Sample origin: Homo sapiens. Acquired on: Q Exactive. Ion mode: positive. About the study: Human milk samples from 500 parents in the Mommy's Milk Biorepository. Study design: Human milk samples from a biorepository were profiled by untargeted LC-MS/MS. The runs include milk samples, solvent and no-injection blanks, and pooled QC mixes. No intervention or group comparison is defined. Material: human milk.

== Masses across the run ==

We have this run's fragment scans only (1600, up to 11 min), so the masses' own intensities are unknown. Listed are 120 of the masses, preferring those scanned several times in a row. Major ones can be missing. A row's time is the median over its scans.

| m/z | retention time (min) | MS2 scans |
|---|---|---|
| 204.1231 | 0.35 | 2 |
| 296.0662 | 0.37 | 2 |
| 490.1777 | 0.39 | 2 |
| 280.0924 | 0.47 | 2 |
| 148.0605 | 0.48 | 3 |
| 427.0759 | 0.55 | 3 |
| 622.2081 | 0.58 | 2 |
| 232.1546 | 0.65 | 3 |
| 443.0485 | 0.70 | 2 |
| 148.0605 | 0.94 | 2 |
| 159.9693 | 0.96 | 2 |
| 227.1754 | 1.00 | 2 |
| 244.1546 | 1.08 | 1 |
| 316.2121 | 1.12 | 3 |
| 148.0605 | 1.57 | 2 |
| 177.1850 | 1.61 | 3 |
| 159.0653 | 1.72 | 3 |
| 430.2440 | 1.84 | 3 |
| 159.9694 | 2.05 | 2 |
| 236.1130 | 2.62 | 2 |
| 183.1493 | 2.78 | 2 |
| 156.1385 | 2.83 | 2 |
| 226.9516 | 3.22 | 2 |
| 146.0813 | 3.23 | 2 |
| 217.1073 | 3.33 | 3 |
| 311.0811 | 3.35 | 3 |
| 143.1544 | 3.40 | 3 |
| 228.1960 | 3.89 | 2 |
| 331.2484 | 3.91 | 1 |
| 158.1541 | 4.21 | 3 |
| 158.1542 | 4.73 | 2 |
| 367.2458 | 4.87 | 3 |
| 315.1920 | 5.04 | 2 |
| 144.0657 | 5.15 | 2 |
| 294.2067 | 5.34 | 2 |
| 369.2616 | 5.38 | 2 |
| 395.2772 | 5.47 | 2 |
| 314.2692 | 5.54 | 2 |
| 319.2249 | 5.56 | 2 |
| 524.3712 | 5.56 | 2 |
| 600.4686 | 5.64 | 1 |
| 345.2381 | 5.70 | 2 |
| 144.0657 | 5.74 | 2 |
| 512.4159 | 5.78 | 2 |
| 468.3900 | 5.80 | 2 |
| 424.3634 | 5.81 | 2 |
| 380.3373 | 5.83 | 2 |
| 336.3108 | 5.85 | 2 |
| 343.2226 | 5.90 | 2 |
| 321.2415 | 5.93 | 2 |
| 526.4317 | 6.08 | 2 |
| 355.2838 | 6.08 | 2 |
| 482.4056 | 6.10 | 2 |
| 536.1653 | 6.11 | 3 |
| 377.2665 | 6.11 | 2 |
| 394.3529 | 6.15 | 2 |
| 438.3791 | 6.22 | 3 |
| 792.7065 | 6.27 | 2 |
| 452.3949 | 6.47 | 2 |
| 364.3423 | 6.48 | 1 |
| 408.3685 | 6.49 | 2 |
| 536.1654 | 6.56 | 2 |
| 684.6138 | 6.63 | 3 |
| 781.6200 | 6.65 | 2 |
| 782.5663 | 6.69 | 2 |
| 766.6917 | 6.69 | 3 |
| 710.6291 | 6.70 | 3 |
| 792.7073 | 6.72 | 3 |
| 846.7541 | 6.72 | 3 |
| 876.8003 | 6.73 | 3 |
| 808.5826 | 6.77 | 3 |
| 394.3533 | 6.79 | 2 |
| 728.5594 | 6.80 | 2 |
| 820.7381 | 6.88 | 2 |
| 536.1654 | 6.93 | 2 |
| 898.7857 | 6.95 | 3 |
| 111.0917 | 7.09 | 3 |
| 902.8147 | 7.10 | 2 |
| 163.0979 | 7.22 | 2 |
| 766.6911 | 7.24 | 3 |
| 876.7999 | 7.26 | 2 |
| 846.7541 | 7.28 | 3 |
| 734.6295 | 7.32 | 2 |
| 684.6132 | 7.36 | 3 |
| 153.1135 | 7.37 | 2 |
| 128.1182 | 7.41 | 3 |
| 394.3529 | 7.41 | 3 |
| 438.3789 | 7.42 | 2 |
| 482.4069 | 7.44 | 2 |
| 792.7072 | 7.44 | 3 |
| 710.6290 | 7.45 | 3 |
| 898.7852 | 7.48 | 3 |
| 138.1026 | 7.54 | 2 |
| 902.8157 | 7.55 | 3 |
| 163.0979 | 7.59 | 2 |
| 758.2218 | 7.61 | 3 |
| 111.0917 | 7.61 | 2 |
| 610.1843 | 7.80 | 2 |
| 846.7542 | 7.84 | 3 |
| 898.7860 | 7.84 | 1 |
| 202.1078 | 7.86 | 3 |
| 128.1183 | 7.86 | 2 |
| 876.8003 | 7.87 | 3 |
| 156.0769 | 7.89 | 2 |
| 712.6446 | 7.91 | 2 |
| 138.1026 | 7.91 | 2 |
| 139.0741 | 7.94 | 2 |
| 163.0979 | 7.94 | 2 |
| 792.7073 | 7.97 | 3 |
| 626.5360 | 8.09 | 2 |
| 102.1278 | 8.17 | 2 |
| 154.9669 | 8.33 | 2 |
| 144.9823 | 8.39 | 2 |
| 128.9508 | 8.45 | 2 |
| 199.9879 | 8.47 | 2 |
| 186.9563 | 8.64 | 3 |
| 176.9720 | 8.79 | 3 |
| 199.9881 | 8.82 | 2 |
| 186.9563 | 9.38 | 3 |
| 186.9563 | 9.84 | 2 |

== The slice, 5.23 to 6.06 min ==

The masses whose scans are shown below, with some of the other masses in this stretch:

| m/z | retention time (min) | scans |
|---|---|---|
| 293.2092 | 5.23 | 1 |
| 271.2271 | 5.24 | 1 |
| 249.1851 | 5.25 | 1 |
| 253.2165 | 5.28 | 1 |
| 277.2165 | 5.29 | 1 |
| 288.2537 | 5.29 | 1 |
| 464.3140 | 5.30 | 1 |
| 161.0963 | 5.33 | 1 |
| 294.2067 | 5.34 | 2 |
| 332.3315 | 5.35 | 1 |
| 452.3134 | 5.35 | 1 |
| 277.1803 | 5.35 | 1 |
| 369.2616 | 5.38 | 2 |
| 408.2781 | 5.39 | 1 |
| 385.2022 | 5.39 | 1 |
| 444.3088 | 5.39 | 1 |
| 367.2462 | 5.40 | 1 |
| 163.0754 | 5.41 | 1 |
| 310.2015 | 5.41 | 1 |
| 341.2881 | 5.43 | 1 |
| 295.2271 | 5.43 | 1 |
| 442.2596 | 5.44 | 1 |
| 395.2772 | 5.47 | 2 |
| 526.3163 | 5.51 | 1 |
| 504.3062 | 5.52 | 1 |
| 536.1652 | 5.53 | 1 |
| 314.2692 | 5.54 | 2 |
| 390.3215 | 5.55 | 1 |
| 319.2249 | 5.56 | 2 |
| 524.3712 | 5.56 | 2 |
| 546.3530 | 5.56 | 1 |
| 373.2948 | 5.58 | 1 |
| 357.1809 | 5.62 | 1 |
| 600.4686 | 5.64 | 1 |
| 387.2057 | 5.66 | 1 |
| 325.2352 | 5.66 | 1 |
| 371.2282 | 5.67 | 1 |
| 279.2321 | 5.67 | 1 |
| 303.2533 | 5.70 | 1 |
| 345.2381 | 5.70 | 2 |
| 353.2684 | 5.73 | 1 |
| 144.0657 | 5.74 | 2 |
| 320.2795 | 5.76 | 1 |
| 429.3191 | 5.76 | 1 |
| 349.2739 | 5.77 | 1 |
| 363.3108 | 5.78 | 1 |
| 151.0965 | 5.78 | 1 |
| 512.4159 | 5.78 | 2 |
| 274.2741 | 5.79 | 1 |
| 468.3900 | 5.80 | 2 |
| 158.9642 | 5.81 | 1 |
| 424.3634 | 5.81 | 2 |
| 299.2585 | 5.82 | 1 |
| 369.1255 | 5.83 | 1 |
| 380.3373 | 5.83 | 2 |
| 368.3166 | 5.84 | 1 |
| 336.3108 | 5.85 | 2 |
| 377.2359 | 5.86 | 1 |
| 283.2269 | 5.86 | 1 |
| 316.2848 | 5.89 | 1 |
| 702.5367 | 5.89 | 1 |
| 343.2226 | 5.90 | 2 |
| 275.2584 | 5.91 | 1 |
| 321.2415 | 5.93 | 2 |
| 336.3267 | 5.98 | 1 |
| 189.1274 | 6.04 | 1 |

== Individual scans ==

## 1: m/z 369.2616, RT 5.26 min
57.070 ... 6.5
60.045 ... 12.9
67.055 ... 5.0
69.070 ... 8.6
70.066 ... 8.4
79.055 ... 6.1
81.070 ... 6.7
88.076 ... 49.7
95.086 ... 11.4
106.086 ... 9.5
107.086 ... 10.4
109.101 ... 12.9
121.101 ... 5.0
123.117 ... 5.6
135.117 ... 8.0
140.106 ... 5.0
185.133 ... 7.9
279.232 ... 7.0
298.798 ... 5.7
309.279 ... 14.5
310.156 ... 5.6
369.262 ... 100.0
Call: Low-mass fragments fit 135.117 C10H15+, 123.117 C9H15+, 121.101 C9H13+, 109.101 C8H13+, 107.086 C8H11+, 106.086 C4H12NO2+, 95.086 C7H11+, 88.076 C4H10NO+, 81.070 C6H9+, 79.055 C6H7+, 70.066 C4H8N+, 69.070 C5H9+, 67.055 C5H7+, 60.045 C2H6NO+, 57.070 C4H9+.

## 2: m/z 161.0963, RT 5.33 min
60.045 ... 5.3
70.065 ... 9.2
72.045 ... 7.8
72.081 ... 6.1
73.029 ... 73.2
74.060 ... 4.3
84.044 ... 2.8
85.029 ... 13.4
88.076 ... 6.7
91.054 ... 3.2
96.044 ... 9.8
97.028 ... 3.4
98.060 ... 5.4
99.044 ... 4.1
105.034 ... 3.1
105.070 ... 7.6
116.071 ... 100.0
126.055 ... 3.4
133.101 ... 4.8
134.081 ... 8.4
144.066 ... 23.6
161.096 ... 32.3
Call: Ion formula probably C11H13O+. May be an in-source fragment. Much of the strong signal is not assigned to this ion.

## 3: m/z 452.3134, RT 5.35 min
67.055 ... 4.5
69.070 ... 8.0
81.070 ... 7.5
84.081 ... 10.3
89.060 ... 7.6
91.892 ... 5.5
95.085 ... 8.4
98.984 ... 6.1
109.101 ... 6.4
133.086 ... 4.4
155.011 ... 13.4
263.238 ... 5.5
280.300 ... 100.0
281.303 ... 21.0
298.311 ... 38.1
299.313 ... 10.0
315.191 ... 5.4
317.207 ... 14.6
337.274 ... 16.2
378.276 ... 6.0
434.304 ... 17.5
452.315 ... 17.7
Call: Tentatively the lipid LPE O-17:1 (C22H46NO6P, [M+H]+).
Peak assignments:
m/z 452.315 C22H47NO6P+ (precursor)
m/z 434.304 C22H45NO5P+ (loss of H2O)
m/z 378.276 C19H41NO4P+ (loss of C3H6O2)
m/z 337.274 C21H37O3+
m/z 298.311 C19H40NO+ (loss of C3H7O5P)
m/z 280.300 C19H38N+ (loss of C3H9O6P)
m/z 155.011 C3H8O5P+
m/z 109.101 C8H13+
m/z 98.984 H4O4P+
m/z 95.085 C7H11+
m/z 84.081 C5H10N+
m/z 81.070 C6H9+
m/z 69.070 C5H9+
m/z 67.055 C5H7+

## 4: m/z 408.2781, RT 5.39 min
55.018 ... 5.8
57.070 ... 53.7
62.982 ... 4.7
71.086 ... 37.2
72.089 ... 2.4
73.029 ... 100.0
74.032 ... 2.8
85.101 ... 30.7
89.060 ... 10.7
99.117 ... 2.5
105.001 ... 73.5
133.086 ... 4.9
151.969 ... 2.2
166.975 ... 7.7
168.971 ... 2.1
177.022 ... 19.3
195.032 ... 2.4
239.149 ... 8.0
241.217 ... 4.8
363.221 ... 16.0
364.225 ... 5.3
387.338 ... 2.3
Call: Ion formula probably C20H42NO5S+.
Peak assignments:
m/z 363.221 C18H35O5S+ (loss of C2H7N)
m/z 241.217 C15H29O2+ (loss of C5H13NO3S)
m/z 177.022 C6H9O4S+
m/z 105.001 C3H5O2S+
m/z 85.101 C6H13+
m/z 73.029 C3H5O2+
m/z 71.086 C5H11+
m/z 57.070 C4H9+
m/z 55.018 C3H3O+

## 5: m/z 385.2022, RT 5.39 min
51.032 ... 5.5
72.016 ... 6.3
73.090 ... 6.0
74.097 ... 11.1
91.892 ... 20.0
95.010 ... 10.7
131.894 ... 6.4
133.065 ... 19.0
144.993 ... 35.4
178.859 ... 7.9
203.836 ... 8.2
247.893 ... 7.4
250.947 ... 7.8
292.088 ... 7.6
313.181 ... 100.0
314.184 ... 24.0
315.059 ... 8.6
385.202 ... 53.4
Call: Ion formula probably C18H34NaO5S+. This scan alone may not settle the call.
Peak assignments:
m/z 385.202 C18H34NaO5S+ (precursor)
m/z 313.181 C15H30NaO3S+ (loss of C3H4O2)
m/z 144.993 C3H6NaO3S+
m/z 133.065 C9H9O+
m/z 95.010 C3H4NaO2+

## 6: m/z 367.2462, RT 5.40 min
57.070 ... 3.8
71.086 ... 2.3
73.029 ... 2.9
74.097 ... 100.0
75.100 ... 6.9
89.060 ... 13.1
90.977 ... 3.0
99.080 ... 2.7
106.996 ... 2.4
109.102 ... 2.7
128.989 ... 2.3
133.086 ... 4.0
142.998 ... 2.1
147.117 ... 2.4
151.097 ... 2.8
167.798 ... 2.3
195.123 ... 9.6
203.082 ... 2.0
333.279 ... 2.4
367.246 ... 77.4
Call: Low-mass fragments fit 89.060 C4H9O2+, 74.097 C4H12N+.

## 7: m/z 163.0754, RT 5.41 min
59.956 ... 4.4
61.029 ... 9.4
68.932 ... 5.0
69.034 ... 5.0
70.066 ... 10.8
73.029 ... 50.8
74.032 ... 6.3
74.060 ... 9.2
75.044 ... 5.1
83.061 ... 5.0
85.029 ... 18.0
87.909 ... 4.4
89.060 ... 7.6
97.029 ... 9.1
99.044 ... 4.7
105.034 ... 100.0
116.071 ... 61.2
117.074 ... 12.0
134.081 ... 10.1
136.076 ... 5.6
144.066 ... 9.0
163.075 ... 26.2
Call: Losses from the precursor: C6H6 to 85.029. Low-mass fragments fit 97.029 C5H5O2+, 85.029 C4H5O2+, 70.066 C4H8N+, 69.034 C4H5O+, 61.029 C2H5O2+.

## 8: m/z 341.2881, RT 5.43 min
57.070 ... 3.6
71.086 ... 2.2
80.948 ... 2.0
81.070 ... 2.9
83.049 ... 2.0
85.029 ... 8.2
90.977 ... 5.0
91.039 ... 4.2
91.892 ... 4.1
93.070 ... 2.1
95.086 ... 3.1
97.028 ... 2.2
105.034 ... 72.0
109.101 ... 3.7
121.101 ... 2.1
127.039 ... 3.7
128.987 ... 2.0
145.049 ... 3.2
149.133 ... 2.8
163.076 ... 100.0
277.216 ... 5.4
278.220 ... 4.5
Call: Ion formula probably C20H38NO3+. The selected precursor is its M+1 isotope peak.

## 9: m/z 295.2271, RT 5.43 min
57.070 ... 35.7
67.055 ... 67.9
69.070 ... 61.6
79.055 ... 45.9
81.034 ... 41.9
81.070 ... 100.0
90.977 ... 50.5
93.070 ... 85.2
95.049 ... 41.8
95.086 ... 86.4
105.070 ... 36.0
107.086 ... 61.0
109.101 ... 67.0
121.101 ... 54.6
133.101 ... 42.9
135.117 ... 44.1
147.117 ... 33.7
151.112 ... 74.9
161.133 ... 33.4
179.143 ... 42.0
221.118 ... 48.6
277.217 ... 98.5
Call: Ion C18H31O3+, likely [M+H]+ of C18H30O3; structure open. Class: Fatty Acyls.
Peak assignments:
m/z 277.217 C18H29O2+ (loss of H2O)
m/z 179.143 C12H19O+ (loss of C6H12O2)
m/z 161.133 C12H17+ (loss of C6H14O3)
m/z 151.112 C10H15O+ (loss of C8H16O2)
m/z 147.117 C11H15+ (loss of C7H16O3)
m/z 135.117 C10H15+ (loss of C8H16O3)
m/z 133.101 C10H13+ (loss of C8H18O3)
m/z 121.101 C9H13+ (loss of C9H18O3)
m/z 109.101 C8H13+ (loss of C10H18O3)
m/z 107.086 C8H11+ (loss of C10H20O3)
m/z 105.070 C8H9+ (loss of C10H22O3)
m/z 95.086 C7H11+
m/z 95.049 C6H7O+
m/z 93.070 C7H9+
m/z 81.070 C6H9+
m/z 81.034 C5H5O+
m/z 79.055 C6H7+
m/z 69.070 C5H9+
m/z 67.055 C5H7+
m/z 57.070 C4H9+

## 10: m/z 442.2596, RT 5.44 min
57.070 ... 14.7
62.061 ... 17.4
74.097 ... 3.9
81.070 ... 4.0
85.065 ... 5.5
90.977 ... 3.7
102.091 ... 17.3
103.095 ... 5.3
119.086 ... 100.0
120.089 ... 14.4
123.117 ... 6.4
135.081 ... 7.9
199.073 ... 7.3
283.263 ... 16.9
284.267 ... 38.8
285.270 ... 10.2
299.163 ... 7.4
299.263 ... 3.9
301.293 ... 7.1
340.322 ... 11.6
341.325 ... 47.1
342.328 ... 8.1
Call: Low-mass fragments fit 135.081 C9H11O+, 123.117 C9H15+, 119.086 C9H11+, 102.091 C5H12NO+, 85.065 C5H9O+, 62.061 C2H8NO+, 57.070 C4H9+.

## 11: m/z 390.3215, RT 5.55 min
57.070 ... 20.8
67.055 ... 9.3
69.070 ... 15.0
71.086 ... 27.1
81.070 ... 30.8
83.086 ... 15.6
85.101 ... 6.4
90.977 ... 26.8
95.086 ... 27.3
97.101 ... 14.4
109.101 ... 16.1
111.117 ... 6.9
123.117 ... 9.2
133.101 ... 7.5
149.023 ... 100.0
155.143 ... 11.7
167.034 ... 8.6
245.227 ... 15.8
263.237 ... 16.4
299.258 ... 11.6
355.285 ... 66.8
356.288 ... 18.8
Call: Ion C21H44NO5+, likely [M+NH4]+ of C21H40O5; structure open.
Peak assignments:
m/z 355.285 C21H39O4+ (loss of H2O + NH3)
m/z 299.258 C18H35O3+ (loss of C3H9NO2)
m/z 263.237 C18H31O+
m/z 245.227 C18H29+
m/z 155.143 C10H19O+
m/z 133.101 C10H13+
m/z 123.117 C9H15+
m/z 111.117 C8H15+
m/z 109.101 C8H13+
m/z 97.101 C7H13+
m/z 95.086 C7H11+
m/z 85.101 C6H13+
m/z 83.086 C6H11+
m/z 81.070 C6H9+
m/z 71.086 C5H11+
m/z 69.070 C5H9+
m/z 67.055 C5H7+
m/z 57.070 C4H9+

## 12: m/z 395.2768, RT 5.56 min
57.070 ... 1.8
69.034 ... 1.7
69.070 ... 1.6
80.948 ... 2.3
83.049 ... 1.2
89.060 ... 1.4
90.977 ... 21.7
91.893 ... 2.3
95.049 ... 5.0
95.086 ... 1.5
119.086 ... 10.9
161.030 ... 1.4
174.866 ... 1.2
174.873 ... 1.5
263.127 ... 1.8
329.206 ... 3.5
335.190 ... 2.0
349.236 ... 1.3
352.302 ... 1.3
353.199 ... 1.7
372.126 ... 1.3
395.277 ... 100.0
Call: Ion formula probably C21H40NaO5+. Another ion of the same compound would help confirm this.

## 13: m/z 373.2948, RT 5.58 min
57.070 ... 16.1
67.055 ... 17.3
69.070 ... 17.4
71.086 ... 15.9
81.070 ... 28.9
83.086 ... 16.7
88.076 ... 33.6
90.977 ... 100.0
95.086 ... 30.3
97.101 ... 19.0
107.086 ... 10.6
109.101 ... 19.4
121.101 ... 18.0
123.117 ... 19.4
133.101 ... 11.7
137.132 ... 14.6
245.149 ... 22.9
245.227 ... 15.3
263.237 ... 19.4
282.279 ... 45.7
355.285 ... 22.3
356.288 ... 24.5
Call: Comes out with scan 11, and the two masses fit one molecule, C21H40O5, as [M+NH4]+ there and [M+H]+ here. That would make the ion C21H41O5+.
Peak assignments:
m/z 355.285 C21H39O4+ (loss of H2O)
m/z 263.237 C18H31O+
m/z 245.227 C18H29+
m/z 137.132 C10H17+
m/z 133.101 C10H13+
m/z 123.117 C9H15+
m/z 121.101 C9H13+
m/z 109.101 C8H13+
m/z 107.086 C8H11+
m/z 97.101 C7H13+
m/z 95.086 C7H11+
m/z 83.086 C6H11+
m/z 81.070 C6H9+
m/z 71.086 C5H11+
m/z 69.070 C5H9+
m/z 67.055 C5H7+
m/z 57.070 C4H9+

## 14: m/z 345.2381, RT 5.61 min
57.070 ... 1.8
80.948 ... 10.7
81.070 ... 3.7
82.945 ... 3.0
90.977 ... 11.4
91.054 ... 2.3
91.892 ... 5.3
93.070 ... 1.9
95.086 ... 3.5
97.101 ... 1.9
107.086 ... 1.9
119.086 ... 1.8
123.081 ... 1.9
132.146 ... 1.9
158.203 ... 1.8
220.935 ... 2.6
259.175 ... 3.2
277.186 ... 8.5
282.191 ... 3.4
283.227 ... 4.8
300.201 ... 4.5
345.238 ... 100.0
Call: Low-mass fragments fit 123.081 C8H11O+, 119.086 C9H11+, 107.086 C8H11+, 97.101 C7H13+, 95.086 C7H11+, 93.070 C7H9+, 91.054 C7H7+, 81.070 C6H9+.

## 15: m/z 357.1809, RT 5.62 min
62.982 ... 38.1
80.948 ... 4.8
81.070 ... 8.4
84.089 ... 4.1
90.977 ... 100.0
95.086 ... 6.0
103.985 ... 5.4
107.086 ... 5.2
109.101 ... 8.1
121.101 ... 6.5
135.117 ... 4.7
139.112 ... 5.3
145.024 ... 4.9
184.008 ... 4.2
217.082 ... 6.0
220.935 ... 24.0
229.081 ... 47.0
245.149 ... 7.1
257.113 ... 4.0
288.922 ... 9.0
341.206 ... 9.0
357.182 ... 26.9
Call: Low-mass fragments fit 139.112 C9H15O+, 121.101 C9H13+, 109.101 C8H13+, 107.086 C8H11+, 95.086 C7H11+, 81.070 C6H9+.

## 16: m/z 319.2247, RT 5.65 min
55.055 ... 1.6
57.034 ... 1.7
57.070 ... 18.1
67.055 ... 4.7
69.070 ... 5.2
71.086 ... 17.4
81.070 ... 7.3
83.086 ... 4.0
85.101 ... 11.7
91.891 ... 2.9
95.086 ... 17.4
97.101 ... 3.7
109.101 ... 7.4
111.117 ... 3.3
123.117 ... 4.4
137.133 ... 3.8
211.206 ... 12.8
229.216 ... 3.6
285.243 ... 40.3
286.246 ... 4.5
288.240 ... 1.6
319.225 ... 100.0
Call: The ion is C18H32NaO3+. Another ion of the same compound would help confirm this.
Peak assignments:
m/z 319.225 C18H32NaO3+ (precursor)
m/z 229.216 C14H29O2+ (loss of C4H3NaO)
m/z 211.206 C14H27O+ (loss of C4H5NaO2)
m/z 137.133 C10H17+ (loss of C8H15NaO3)
m/z 123.117 C9H15+ (loss of C9H17NaO3)
m/z 111.117 C8H15+
m/z 109.101 C8H13+
m/z 97.101 C7H13+
m/z 95.086 C7H11+
m/z 85.101 C6H13+
m/z 83.086 C6H11+
m/z 81.070 C6H9+
m/z 71.086 C5H11+
m/z 69.070 C5H9+
m/z 67.055 C5H7+
m/z 57.070 C4H9+
m/z 57.034 C3H5O+
m/z 55.055 C4H7+

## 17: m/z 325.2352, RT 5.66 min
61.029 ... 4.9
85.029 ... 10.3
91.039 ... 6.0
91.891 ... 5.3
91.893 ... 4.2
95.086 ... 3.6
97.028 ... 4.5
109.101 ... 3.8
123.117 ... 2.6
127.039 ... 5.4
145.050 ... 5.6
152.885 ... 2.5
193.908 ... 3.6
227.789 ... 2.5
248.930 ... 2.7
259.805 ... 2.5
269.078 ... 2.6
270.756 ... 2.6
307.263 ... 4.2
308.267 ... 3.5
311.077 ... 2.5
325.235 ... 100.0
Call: Low-mass fragments fit 123.117 C9H15+, 109.101 C8H13+, 97.028 C5H5O2+, 95.086 C7H11+, 91.039 C3H7O3+, 85.029 C4H5O2+, 61.029 C2H5O2+.

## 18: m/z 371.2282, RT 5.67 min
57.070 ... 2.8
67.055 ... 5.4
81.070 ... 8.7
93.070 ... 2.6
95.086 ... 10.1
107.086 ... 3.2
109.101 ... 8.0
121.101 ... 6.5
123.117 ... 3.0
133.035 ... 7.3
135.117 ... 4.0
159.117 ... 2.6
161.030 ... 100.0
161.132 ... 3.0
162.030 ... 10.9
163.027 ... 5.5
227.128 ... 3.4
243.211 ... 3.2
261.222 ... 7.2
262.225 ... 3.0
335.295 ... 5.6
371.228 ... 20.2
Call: Ion formula probably C16H35O9+. May be an in-source fragment.

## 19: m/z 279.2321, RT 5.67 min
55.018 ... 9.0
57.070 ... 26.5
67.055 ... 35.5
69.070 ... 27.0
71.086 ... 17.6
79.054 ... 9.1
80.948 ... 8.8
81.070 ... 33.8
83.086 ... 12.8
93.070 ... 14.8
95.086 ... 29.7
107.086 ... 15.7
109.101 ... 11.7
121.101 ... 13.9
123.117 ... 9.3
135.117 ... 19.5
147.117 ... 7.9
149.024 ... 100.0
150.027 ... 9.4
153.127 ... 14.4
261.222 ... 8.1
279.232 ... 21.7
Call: The ion is C18H31O2+. Class: Fatty Acyls.
Peak assignments:
m/z 279.232 C18H31O2+ (precursor)
m/z 261.222 C18H29O+ (loss of H2O)
m/z 153.127 C10H17O+ (loss of C8H14O)
m/z 147.117 C11H15+ (loss of C7H16O2)
m/z 135.117 C10H15+ (loss of C8H16O2)
m/z 123.117 C9H15+ (loss of C9H16O2)
m/z 121.101 C9H13+ (loss of C9H18O2)
m/z 109.101 C8H13+ (loss of C10H18O2)
m/z 107.086 C8H11+ (loss of C10H20O2)
m/z 95.086 C7H11+ (loss of C11H20O2)
m/z 93.070 C7H9+ (loss of C11H22O2)
m/z 83.086 C6H11+ (loss of C12H20O2)
m/z 81.070 C6H9+ (loss of C12H22O2)
m/z 79.054 C6H7+
m/z 71.086 C5H11+
m/z 69.070 C5H9+
m/z 67.055 C5H7+
m/z 57.070 C4H9+
m/z 55.018 C3H3O+

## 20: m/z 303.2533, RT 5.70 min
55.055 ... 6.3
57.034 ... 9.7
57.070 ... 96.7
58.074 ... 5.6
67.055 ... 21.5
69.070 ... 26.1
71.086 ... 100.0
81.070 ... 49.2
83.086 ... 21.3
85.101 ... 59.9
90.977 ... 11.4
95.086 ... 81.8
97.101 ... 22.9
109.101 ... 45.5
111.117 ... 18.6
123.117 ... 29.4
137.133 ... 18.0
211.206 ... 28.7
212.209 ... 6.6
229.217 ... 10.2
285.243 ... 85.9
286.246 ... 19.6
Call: MG 14:0, C17H34O4, [M+H]+ (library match). The spectrum gives chain length, not branching or attachment site. Class: monoacylglycerol.
Peak assignments:
m/z 285.243 C17H33O3+ (loss of H2O)
m/z 229.217 C14H29O2+ (loss of C3H6O2)
m/z 211.206 C14H27O+ (loss of C3H8O3)
m/z 137.133 C10H17+
m/z 123.117 C9H15+
m/z 111.117 C8H15+ (loss of C9H20O4)
m/z 109.101 C8H13+
m/z 97.101 C7H13+
m/z 95.086 C7H11+
m/z 85.101 C6H13+
m/z 83.086 C6H11+
m/z 81.070 C6H9+
m/z 71.086 C5H11+
m/z 69.070 C5H9+
m/z 67.055 C5H7+
m/z 57.070 C4H9+
m/z 57.034 C3H5O+
m/z 55.055 C4H7+

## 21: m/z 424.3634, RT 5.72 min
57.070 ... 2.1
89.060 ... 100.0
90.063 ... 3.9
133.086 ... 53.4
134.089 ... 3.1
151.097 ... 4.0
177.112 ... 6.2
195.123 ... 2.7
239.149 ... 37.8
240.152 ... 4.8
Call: Likely Laureth-5, CCCCCCCCCCCCOCCOCCOCCOCCOCCO or a close isomer (C22H46O6, [M+NH4]+). Class: Organooxygen compounds.
Possible structures for C22H46O6 [M+NH4]+ (probability):
Laureth-5, CCCCCCCCCCCCOCCOCCOCCOCCOCCO: 49%
CCCCCCCCCCC(C)OCCOCCOCCOCCOCCO: 17%
CCCCCCCCCC(CC)OCCOCCOCCOCCOCCO: 9%
CCCCCCCC(CCCC)OCCOCCOCCOCCOCCO: 4%
other: 21%
Peak assignments:
m/z 239.149 C10H23O6+ (loss of C12H27N)
m/z 151.097 C6H15O4+

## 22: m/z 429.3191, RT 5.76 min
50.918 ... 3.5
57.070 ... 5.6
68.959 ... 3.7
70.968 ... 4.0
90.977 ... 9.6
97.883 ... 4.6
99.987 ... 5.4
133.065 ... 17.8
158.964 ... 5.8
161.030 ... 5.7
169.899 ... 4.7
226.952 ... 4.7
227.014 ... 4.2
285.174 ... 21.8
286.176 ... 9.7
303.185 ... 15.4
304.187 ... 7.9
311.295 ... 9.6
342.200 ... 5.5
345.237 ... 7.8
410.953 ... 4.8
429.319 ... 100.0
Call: Comes out with scan 21, and together they fit one molecule, C22H46O6, as [M+NH4]+ there and [M+Na]+ here. The ion is then C22H46NaO6+.

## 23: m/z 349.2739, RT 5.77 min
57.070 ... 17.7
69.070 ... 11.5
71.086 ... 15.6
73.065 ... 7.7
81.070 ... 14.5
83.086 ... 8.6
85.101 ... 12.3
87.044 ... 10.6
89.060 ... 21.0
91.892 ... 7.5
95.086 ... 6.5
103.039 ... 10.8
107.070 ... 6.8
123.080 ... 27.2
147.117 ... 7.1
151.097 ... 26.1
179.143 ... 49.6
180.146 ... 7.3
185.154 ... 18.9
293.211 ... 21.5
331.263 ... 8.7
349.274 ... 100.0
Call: Ion C22H37O3+, likely [M+H]+ of C22H36O3; structure open.
Peak assignments:
m/z 349.274 C22H37O3+ (precursor)
m/z 331.263 C22H35O2+ (loss of H2O)
m/z 293.211 C18H29O3+ (loss of C4H8)
m/z 185.154 C11H21O2+ (loss of C11H16O)
m/z 179.143 C12H19O+ (loss of C10H18O2)
m/z 147.117 C11H15+
m/z 123.080 C8H11O+
m/z 107.070 C4H11O3+
m/z 103.039 C4H7O3+
m/z 95.086 C7H11+
m/z 87.044 C4H7O2+
m/z 85.101 C6H13+
m/z 83.086 C6H11+
m/z 81.070 C6H9+
m/z 73.065 C4H9O+
m/z 71.086 C5H11+
m/z 69.070 C5H9+
m/z 57.070 C4H9+

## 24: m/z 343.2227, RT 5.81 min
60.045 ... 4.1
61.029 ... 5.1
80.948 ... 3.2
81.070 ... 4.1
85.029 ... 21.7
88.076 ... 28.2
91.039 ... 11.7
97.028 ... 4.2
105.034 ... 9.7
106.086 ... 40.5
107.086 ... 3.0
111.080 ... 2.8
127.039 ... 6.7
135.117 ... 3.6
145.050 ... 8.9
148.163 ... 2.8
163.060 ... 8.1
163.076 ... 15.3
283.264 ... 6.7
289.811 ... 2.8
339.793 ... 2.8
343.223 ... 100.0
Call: Candidate ion formulas, none certain: C17H31N2O5+ 0.57. Assuming C17H31N2O5+: fragment formulas: 163.076 C10H11O2+, 163.060 C6H11O5+, 145.050 C6H9O4+, 135.117 C10H15+, 127.039 C6H7O3+, 111.080 C7H11O+, 107.086 C8H11+, 106.086 C4H12NO2+, 105.034 C7H5O+, 97.028 C5H5O2+, 91.039 C3H7O3+, 88.076 C4H10NO+, 85.029 C4H5O2+, 81.070 C6H9+, 61.029 C2H5O2+, 60.045 C2H6NO+.

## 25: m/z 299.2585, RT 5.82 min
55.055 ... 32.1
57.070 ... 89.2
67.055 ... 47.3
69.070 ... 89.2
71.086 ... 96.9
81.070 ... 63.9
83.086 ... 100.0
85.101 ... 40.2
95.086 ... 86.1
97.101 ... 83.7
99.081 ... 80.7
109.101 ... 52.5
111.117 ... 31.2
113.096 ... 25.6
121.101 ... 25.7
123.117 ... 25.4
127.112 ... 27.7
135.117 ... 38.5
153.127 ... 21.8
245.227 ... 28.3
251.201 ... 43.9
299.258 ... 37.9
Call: Ion C18H35O3+, likely [M+H]+ of C18H34O3; structure open. Class: Fatty Acyls.
Peak assignments:
m/z 299.258 C18H35O3+ (precursor)
m/z 251.201 C16H27O2+
m/z 245.227 C18H29+ (loss of 3 H2O)
m/z 153.127 C10H17O+ (loss of C8H18O2)
m/z 135.117 C10H15+
m/z 127.112 C8H15O+ (loss of C10H20O2)
m/z 123.117 C9H15+ (loss of C9H20O3)
m/z 121.101 C9H13+
m/z 113.096 C7H13O+ (loss of C11H22O2)
m/z 111.117 C8H15+ (loss of C10H20O3)
m/z 109.101 C8H13+ (loss of C10H22O3)
m/z 99.081 C6H11O+
m/z 97.101 C7H13+
m/z 95.086 C7H11+
m/z 85.101 C6H13+
m/z 83.086 C6H11+
m/z 81.070 C6H9+
m/z 71.086 C5H11+
m/z 69.070 C5H9+
m/z 67.055 C5H7+
m/z 57.070 C4H9+
m/z 55.055 C4H7+

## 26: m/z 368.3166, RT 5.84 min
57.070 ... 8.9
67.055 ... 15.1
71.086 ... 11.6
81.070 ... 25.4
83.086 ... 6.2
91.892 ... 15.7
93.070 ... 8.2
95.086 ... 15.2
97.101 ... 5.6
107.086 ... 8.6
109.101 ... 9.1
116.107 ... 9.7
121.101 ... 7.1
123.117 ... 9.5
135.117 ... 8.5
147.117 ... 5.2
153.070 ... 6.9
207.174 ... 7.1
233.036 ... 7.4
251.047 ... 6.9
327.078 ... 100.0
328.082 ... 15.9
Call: Low-mass fragments fit 153.070 C12H9+, 147.117 C11H15+, 135.117 C10H15+, 123.117 C9H15+, 121.101 C9H13+, 116.107 C6H14NO+, 109.101 C8H13+, 107.086 C8H11+, 97.101 C7H13+, 95.086 C7H11+, 93.070 C7H9+, 83.086 C6H11+, 81.070 C6H9+, 71.086 C5H11+, 67.055 C5H7+.

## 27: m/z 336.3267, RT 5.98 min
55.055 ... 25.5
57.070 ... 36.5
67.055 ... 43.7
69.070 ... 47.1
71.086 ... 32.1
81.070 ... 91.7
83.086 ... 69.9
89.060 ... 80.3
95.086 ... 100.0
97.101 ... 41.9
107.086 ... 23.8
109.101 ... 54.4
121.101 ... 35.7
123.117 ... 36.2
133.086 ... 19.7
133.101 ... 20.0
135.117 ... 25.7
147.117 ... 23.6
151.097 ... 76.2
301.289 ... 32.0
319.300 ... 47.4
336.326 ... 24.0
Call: Ion formula probably C22H42NO+.
Peak assignments:
m/z 336.326 C22H42NO+ (precursor)
m/z 319.300 C22H39O+ (loss of NH3)
m/z 301.289 C22H37+ (loss of H2O + NH3)
m/z 147.117 C11H15+
m/z 135.117 C10H15+
m/z 133.101 C10H13+
m/z 123.117 C9H15+
m/z 121.101 C9H13+
m/z 109.101 C8H13+
m/z 107.086 C8H11+
m/z 97.101 C7H13+
m/z 95.086 C7H11+
m/z 83.086 C6H11+
m/z 81.070 C6H9+
m/z 71.086 C5H11+
m/z 69.070 C5H9+
m/z 67.055 C5H7+
m/z 57.070 C4H9+
m/z 55.055 C4H7+

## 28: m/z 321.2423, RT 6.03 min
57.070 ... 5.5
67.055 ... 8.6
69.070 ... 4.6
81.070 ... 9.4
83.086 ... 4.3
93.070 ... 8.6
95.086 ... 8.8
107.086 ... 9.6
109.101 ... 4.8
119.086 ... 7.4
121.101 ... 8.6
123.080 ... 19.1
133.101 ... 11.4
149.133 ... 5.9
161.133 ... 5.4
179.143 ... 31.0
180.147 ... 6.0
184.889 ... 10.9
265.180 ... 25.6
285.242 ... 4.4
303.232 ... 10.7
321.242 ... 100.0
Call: Tentatively the lipid FA 20:4;O (C20H32O3, [M+H]+).
Peak assignments:
m/z 321.242 C20H33O3+ (precursor)
m/z 303.232 C20H31O2+ (loss of H2O)
m/z 265.180 C16H25O3+ (loss of C4H8)
m/z 179.143 C12H19O+ (loss of C8H14O2)
m/z 161.133 C12H17+ (loss of C8H16O3)
m/z 149.133 C11H17+ (loss of C9H16O3)
m/z 133.101 C10H13+ (loss of C10H20O3)
m/z 123.080 C8H11O+ (loss of C12H22O2)
m/z 121.101 C9H13+
m/z 119.086 C9H11+
m/z 109.101 C8H13+
m/z 107.086 C8H11+
m/z 95.086 C7H11+
m/z 93.070 C7H9+
m/z 83.086 C6H11+
m/z 81.070 C6H9+
m/z 69.070 C5H9+
m/z 67.055 C5H7+
m/z 57.070 C4H9+

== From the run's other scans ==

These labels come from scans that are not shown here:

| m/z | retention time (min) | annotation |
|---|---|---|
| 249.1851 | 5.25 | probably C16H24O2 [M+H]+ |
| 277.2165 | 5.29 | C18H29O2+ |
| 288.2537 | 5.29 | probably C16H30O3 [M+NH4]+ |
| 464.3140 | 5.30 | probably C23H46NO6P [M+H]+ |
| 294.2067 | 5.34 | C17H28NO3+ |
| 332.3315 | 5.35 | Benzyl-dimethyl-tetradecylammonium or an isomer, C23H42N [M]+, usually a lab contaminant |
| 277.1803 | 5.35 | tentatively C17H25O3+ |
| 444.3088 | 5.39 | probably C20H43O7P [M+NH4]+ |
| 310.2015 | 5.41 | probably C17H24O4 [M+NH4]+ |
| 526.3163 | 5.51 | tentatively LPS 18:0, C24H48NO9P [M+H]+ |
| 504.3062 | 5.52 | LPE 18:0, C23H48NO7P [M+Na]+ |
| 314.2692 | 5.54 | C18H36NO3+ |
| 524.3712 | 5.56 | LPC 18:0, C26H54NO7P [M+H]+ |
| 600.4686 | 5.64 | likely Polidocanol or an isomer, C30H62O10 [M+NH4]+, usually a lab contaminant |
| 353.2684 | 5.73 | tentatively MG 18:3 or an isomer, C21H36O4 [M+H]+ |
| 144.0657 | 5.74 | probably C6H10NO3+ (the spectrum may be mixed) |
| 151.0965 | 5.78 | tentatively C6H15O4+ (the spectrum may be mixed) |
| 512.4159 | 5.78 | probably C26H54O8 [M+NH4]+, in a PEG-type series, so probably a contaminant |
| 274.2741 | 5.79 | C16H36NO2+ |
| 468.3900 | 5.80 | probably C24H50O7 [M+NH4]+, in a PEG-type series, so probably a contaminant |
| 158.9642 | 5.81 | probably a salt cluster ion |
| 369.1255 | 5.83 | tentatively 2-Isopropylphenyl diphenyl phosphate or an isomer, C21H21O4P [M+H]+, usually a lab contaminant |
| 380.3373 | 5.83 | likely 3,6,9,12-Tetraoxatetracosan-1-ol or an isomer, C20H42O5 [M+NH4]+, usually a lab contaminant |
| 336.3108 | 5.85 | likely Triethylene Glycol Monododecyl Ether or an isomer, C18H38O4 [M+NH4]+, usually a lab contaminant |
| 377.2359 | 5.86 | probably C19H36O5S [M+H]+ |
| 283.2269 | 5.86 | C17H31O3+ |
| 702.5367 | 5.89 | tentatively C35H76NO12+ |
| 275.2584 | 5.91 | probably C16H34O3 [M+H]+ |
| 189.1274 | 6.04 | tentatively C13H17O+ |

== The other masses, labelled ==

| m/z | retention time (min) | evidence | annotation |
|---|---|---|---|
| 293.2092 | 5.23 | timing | probably [M+Na]+ of the molecule that gives 288.2537 (C16H30O3) |
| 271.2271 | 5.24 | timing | probably [M+H]+ of the molecule that gives 288.2537 (C16H30O3) |
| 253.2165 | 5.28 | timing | probably [M+H-H2O]+ of the molecule that gives 288.2537 (C16H30O3) |
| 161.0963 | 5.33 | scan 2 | tentatively C11H13O+ (the spectrum may be mixed) |
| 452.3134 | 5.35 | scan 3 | tentatively LPE O-17:1, C22H46NO6P [M+H]+ |
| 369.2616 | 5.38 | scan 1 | unknown |
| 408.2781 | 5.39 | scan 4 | tentatively C20H42NO5S+ |
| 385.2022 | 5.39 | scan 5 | tentatively C18H34NaO5S+ |
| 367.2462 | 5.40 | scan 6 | unknown |
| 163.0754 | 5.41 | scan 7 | unknown |
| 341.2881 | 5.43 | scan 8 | perhaps an isotope peak of C20H38NO3+ |
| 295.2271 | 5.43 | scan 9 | probably C18H30O3 [M+H]+ |
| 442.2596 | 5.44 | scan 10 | unknown |
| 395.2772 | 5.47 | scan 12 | tentatively C21H40NaO5+ |
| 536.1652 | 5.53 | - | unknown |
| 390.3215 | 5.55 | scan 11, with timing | probably [M+NH4]+ of the molecule that gives 373.2948 (C21H40O5) |
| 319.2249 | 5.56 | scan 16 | probably C18H32NaO3+ |
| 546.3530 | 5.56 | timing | probably [M+Na]+ of the molecule that gives 524.3712 (LPC 18:0) |
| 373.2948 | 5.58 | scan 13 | probably C21H40O5 [M+H]+ |
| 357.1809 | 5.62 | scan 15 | unknown |
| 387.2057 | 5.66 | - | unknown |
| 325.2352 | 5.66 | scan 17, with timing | probably [M+Na]+ of the molecule that gives 303.2533 (putatively MG 14:0) |
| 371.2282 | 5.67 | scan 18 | tentatively C16H35O9+ |
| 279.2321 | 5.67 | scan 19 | C18H31O2+ |
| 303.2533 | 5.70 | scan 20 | putatively MG 14:0, C17H34O4 [M+H]+ |
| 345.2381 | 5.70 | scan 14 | unknown |
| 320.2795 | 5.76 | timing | probably [M+NH4]+ of the molecule that gives 303.2533 (putatively MG 14:0) |
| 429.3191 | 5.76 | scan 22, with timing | probably [M+Na]+ of the molecule that gives 424.3634 (likely Laureth-5 or an isomer), usually a lab contaminant |
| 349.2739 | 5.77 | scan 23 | probably C22H36O3 [M+H]+ |
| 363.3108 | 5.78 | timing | probably [M+H]+ of the molecule that gives 380.3373 (likely 3,6,9,12-Tetraoxatetracosan-1-ol or an isomer), usually a lab contaminant |
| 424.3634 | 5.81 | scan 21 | likely Laureth-5 or an isomer, C22H46O6 [M+NH4]+, usually a lab contaminant |
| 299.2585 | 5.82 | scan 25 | probably C18H34O3 [M+H]+ |
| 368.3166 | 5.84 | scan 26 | unknown |
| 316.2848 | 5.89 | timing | probably [M+NH4]+ of the molecule that gives 299.2585 (C18H34O3) |
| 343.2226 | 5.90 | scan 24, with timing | probably [M+Na]+ of the molecule that gives 321.2415 (tentatively FA 20:4;O) |
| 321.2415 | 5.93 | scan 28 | tentatively FA 20:4;O, C20H32O3 [M+H]+ |
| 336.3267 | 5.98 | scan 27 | tentatively C22H42NO+ |

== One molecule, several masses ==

- At 5.29 min, 4 masses probably come from one molecule, C16H30O3: 288.2537 [M+NH4]+, 271.2271 [M+H]+, 293.2092 [M+Na]+ and 253.2165 [M+H-H2O]+.
- At 5.56 min, 2 masses probably come from one molecule, LPC 18:0 (C26H54NO7P): 524.3712 [M+H]+ and 546.3530 [M+Na]+.
- At 5.58 min, 2 masses probably come from one molecule, C21H40O5: 373.2948 [M+H]+ and 390.3215 [M+NH4]+.
- At 5.70 min, 3 masses probably come from one molecule, putatively MG 14:0 (C17H34O4): 303.2533 [M+H]+, 325.2352 [M+Na]+ and 320.2795 [M+NH4]+.
- At 5.81 min, 2 masses probably come from one molecule, likely Laureth-5 or an isomer (C22H46O6), usually a lab contaminant: 424.3634 [M+NH4]+ and 429.3191 [M+Na]+.
- At 5.82 min, 2 masses probably come from one molecule, C18H34O3: 299.2585 [M+H]+ and 316.2848 [M+NH4]+.
- At 5.83 min, 2 masses probably come from one molecule, likely 3,6,9,12-Tetraoxatetracosan-1-ol or an isomer (C20H42O5), usually a lab contaminant: 380.3373 [M+NH4]+ and 363.3108 [M+H]+.
- At 5.93 min, 2 masses probably come from one molecule, tentatively FA 20:4;O (C20H32O3): 321.2415 [M+H]+ and 343.2226 [M+Na]+.